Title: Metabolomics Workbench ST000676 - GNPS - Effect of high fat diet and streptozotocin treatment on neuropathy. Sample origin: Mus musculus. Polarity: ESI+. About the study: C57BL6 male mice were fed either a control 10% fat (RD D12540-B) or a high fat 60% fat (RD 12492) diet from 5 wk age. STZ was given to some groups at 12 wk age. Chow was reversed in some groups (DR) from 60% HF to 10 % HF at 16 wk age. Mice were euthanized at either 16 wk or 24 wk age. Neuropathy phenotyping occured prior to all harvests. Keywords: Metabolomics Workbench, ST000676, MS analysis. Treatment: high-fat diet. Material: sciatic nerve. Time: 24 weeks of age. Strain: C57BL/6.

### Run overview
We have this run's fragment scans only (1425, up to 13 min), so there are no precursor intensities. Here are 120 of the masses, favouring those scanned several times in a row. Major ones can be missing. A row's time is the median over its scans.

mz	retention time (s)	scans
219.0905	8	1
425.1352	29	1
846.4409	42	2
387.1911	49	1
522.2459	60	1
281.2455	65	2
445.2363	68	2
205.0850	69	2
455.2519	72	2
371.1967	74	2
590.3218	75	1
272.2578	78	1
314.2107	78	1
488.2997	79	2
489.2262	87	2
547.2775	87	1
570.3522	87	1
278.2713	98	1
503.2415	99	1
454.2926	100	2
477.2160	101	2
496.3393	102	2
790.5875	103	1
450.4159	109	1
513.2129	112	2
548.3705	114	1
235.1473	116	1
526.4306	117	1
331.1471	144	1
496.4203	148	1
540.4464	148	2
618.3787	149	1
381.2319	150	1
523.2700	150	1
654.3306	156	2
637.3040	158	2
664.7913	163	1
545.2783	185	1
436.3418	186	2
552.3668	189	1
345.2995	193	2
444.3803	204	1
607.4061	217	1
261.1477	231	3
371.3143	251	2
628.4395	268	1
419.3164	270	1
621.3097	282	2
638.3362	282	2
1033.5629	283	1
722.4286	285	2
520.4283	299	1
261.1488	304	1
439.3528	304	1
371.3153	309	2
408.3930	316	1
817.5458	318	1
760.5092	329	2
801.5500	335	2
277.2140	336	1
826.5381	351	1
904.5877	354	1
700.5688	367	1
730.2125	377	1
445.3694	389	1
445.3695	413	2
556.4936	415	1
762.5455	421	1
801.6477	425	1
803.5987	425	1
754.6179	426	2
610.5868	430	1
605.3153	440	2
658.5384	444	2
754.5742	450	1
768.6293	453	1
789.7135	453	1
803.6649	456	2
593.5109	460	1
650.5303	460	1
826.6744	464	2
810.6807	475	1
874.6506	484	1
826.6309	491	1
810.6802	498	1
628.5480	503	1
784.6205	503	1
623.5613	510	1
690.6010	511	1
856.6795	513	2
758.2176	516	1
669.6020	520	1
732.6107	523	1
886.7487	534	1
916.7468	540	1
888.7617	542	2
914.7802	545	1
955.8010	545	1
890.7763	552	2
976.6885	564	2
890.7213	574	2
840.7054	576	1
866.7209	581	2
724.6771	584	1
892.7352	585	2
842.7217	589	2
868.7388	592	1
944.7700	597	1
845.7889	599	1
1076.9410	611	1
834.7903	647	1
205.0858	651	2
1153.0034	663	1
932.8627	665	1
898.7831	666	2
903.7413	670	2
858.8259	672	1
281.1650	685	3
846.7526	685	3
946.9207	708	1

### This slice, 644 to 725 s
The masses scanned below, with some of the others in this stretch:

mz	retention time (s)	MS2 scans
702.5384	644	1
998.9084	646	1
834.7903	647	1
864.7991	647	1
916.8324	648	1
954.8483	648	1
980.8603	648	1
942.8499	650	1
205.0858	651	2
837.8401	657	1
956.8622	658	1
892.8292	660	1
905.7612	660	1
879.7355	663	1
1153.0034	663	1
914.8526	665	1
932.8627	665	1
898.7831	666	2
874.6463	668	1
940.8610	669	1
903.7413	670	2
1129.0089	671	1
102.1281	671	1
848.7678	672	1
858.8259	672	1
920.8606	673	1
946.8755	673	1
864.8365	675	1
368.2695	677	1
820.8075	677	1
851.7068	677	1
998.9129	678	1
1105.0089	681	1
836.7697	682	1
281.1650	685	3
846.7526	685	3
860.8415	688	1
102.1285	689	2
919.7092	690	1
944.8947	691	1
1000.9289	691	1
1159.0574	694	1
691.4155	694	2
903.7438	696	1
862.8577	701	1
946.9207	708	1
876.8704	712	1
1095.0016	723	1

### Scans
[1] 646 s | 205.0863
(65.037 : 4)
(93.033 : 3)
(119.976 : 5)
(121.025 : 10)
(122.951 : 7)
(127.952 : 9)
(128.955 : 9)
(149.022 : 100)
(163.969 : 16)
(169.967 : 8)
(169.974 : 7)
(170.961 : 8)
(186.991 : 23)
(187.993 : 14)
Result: [M+H-H2O]+ of C12H14O4; probably Monobutyl phthalate, CCCCOC(=O)c1ccccc1C(=O)O or a near isomer. Estimated probability 0.82.
Candidates for C12H14O4 [M+H-H2O]+, with the chance of each: 39% Monobutyl phthalate, CCCCOC(=O)c1ccccc1C(=O)O; 61% something else
Assigned peaks: m/z 149.022 C8H5O3+ loss of C4H8

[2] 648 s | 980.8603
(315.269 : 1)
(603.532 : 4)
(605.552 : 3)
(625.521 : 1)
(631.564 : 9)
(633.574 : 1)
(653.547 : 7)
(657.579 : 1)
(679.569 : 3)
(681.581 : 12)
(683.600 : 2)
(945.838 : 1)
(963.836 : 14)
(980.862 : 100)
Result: Lipid: TG 60:6 (C63H110O6, [M+NH4]+).
Assigned peaks: m/z 315.269 C22H35O+; m/z 603.532 C39H71O4+; m/z 625.521 C41H69O4+; m/z 631.564 C41H75O4+; m/z 653.547 C43H73O4+; m/z 657.579 C43H77O4+; m/z 679.569 C41H77NO6+•; m/z 681.581 C45H77O4+; m/z 963.836 C63H111O6+ loss of NH3; m/z 980.862 C63H114NO6+ (precursor)

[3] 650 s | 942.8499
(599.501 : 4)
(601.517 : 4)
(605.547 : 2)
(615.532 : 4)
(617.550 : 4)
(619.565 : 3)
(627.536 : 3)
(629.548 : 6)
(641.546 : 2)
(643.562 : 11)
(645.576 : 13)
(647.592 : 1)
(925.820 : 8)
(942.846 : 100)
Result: [M+NH4]+ of TG 57:4, C60H108O6 (rule-based lipid annotation).
Assigned peaks: m/z 599.501 C39H67O4+; m/z 601.517 C39H69O4+; m/z 605.547 C39H73O4+; m/z 615.532 C40H71O4+; m/z 617.550 C40H73O4+; m/z 619.565 C40H75O4+; m/z 627.536 C41H71O4+; m/z 629.548 C41H73O4+; m/z 641.546 C42H73O4+; m/z 643.562 C42H75O4+; m/z 645.576 C42H77O4+; m/z 647.592 C42H79O4+; m/z 925.820 C60H109O6+ loss of NH3; m/z 942.846 C60H112NO6+ (precursor)

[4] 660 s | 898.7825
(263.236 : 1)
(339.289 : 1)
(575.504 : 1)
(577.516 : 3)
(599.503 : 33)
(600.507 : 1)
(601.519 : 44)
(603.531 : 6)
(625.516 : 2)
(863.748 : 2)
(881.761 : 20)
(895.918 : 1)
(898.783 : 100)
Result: Level 3: TG 54:5 | C57H100O6 | [M+NH4]+. Only the total of carbons and double bonds is known.
Assigned peaks: m/z 577.516 C37H69O4+; m/z 599.503 C39H67O4+; m/z 601.519 C39H69O4+; m/z 603.531 C39H71O4+; m/z 881.761 C57H101O6+ loss of NH3; m/z 898.783 C57H104NO6+ (precursor)

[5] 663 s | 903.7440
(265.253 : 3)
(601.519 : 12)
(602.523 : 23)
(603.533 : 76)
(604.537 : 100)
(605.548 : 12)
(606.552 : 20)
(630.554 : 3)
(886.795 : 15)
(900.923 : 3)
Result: Appears at about the same time as scan 4, and together they fit one molecule, C57H100O6, as [M+NH4]+ there and [M+Na]+ here. The ion is then C57H100NaO6+.

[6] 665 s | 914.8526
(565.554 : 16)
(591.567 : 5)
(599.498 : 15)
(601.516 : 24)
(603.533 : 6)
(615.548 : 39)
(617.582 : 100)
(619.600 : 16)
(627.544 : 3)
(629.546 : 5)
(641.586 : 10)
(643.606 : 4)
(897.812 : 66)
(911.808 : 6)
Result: Composition C59H112NO5+; not identified further. Another ion of the same compound would help confirm this. Estimated probability 0.91.
Assigned peaks: m/z 565.554 C37H73O3+; m/z 591.567 C39H75O3+; m/z 601.516 C39H69O4+; m/z 603.533 C39H71O4+; m/z 617.582 C41H77O3+; m/z 619.600 C41H79O3+; m/z 629.546 C41H73O4+; m/z 641.586 C43H77O3+

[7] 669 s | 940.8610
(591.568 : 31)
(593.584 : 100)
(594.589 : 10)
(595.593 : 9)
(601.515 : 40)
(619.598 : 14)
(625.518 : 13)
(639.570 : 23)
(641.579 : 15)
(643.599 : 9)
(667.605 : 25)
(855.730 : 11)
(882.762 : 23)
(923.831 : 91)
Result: Composition C61H114NO5+; not identified further. Estimated probability 0.92.
Assigned peaks: m/z 591.568 C39H75O3+; m/z 593.584 C39H77O3+; m/z 601.515 C39H69O4+; m/z 619.598 C41H79O3+; m/z 639.570 C43H75O3+; m/z 643.599 C43H79O3+

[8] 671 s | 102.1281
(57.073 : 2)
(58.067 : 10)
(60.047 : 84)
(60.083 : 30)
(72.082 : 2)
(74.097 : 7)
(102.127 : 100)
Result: Ion formula probably C6H16N+.

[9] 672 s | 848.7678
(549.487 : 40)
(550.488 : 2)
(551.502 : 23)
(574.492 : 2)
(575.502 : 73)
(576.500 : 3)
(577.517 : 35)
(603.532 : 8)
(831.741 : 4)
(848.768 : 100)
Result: Lipid: TG 50:2 (C53H98O6, [M+NH4]+).
Assigned peaks: m/z 549.487 C35H65O4+; m/z 551.502 C35H67O4+; m/z 575.502 C37H67O4+; m/z 577.517 C37H69O4+; m/z 603.532 C39H71O4+; m/z 831.741 C53H99O6+ loss of NH3; m/z 848.768 C53H102NO6+ (precursor)

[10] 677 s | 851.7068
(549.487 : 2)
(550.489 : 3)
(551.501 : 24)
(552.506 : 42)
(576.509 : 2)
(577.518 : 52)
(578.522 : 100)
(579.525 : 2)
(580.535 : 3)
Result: Ion formula probably C53H96NaO6+.

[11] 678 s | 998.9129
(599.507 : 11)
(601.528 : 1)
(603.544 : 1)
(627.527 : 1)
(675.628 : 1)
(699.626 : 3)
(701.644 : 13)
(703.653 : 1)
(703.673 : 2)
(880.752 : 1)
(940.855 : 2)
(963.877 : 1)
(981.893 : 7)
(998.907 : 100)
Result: Composition C64H120NO6+; not identified further. Estimated probability 0.99.
Assigned peaks: m/z 675.628 C44H83O4+; m/z 699.626 C46H83O4+; m/z 701.644 C46H85O4+; m/z 703.653 C46H87O4+; m/z 963.877 C64H115O5+ loss of H2O + NH3; m/z 998.907 C64H120NO6+ (precursor)

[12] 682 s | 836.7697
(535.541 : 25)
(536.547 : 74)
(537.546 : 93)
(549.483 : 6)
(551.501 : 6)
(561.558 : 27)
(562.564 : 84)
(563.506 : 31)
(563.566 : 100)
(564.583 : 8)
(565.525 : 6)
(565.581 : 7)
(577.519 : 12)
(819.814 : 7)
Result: Ion formula probably C52H102NO6+. Estimated probability 0.86.
Assigned peaks: m/z 535.541 C36H71O2+; m/z 549.483 C35H65O4+; m/z 551.501 C35H67O4+; m/z 561.558 C38H73O2+; m/z 577.519 C37H69O4+

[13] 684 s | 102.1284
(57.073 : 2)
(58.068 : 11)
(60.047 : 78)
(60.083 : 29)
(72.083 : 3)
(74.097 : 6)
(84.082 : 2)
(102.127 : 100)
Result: Ion formula probably C6H16N+.

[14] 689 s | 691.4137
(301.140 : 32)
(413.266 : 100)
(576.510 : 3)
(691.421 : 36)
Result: Ion formula probably C40H60NaO8+. This scan alone may not settle the call. Estimated probability 0.85.
Assigned peaks: m/z 301.140 C16H22NaO4+; m/z 691.421 C40H60NaO8+ (precursor)

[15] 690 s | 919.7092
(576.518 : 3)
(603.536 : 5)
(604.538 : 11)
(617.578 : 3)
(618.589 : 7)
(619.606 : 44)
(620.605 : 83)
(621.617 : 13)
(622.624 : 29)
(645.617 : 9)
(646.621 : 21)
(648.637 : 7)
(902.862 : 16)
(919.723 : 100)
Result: Ion formula probably C57H100KO6+.
Assigned peaks: m/z 603.536 C39H71O4+; m/z 604.538 C39H72O4+•; m/z 621.617 C41H81O3+; m/z 645.617 C43H81O3+; m/z 919.723 C57H100KO6+ (precursor)

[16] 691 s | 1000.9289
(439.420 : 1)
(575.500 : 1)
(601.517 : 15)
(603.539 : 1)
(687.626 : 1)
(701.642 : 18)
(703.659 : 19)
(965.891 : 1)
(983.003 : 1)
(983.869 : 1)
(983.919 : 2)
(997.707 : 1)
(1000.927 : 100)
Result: Level 3: TG 61:3 | C64H118O6 | [M+NH4]+. Only the total of carbons and double bonds is known.
Assigned peaks: m/z 601.517 C39H69O4+; m/z 701.642 C46H85O4+; m/z 703.659 C46H87O4+; m/z 983.919 C64H121NO5+•; m/z 1000.927 C64H122NO6+ (precursor)

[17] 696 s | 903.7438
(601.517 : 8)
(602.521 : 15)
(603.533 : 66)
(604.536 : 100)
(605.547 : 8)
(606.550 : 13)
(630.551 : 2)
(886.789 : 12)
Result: Ion formula probably C57H100NaO6+.

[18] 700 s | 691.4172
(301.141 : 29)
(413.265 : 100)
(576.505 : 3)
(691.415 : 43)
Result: Ion formula probably C40H60NaO8+. This scan alone may not settle the call. Estimated probability 0.87.

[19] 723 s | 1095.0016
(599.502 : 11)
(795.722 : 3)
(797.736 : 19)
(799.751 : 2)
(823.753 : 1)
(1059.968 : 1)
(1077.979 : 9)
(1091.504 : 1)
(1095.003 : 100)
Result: Ion formula probably C71H132NO6+.
Assigned peaks: m/z 795.722 C53H95O4+; m/z 797.736 C53H97O4+; m/z 799.751 C53H99O4+; m/z 1077.979 C71H129O6+ loss of NH3; m/z 1095.003 C71H132NO6+ (precursor)

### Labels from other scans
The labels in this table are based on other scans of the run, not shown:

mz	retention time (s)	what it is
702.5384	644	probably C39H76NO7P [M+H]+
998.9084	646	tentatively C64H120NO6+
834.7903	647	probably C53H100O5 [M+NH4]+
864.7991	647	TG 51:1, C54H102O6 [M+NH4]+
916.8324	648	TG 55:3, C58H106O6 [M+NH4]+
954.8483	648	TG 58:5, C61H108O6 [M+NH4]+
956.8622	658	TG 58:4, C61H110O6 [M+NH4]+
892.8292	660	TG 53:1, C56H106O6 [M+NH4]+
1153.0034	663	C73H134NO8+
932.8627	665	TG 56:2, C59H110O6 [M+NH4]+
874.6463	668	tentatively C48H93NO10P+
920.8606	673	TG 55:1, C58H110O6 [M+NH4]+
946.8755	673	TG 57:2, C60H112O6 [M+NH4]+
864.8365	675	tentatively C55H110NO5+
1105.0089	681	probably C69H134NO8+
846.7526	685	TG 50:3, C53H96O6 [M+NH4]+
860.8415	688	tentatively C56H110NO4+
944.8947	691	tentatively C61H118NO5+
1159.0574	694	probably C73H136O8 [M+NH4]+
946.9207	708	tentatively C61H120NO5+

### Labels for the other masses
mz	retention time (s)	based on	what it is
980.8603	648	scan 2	TG 60:6, C63H110O6 [M+NH4]+
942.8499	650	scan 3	TG 57:4, C60H108O6 [M+NH4]+
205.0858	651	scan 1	likely Monobutyl phthalate or an isomer, C12H14O4 [M+H-H2O]+, usually a lab contaminant
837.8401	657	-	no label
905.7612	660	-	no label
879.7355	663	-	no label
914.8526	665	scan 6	probably C59H112NO5+
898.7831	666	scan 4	TG 54:5, C57H100O6 [M+NH4]+
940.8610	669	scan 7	C61H114NO5+
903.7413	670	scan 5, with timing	probably [M+Na]+ of the molecule that gives 898.7831 (TG 54:5)
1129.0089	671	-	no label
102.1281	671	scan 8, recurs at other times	tentatively C6H16N+ (perhaps background, or a peak's tail)
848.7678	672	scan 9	TG 50:2, C53H98O6 [M+NH4]+
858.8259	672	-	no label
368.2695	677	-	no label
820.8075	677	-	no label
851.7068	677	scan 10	tentatively C53H96NaO6+
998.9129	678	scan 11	C64H120NO6+
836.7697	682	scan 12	tentatively C52H102NO6+
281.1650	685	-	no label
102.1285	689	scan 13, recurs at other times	tentatively C6H16N+ (perhaps background, or a peak's tail)
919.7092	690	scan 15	tentatively C57H100KO6+
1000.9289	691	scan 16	TG 61:3, C64H118O6 [M+NH4]+
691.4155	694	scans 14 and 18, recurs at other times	tentatively C40H60NaO8+ (perhaps background, or a peak's tail)
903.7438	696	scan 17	tentatively C57H100NaO6+
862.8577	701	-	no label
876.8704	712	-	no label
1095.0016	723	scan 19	tentatively C71H132NO6+

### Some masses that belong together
- At 666 s, 2 masses probably come from one molecule, TG 54:5 (C57H100O6): 898.7831 [M+NH4]+ and 903.7413 [M+Na]+.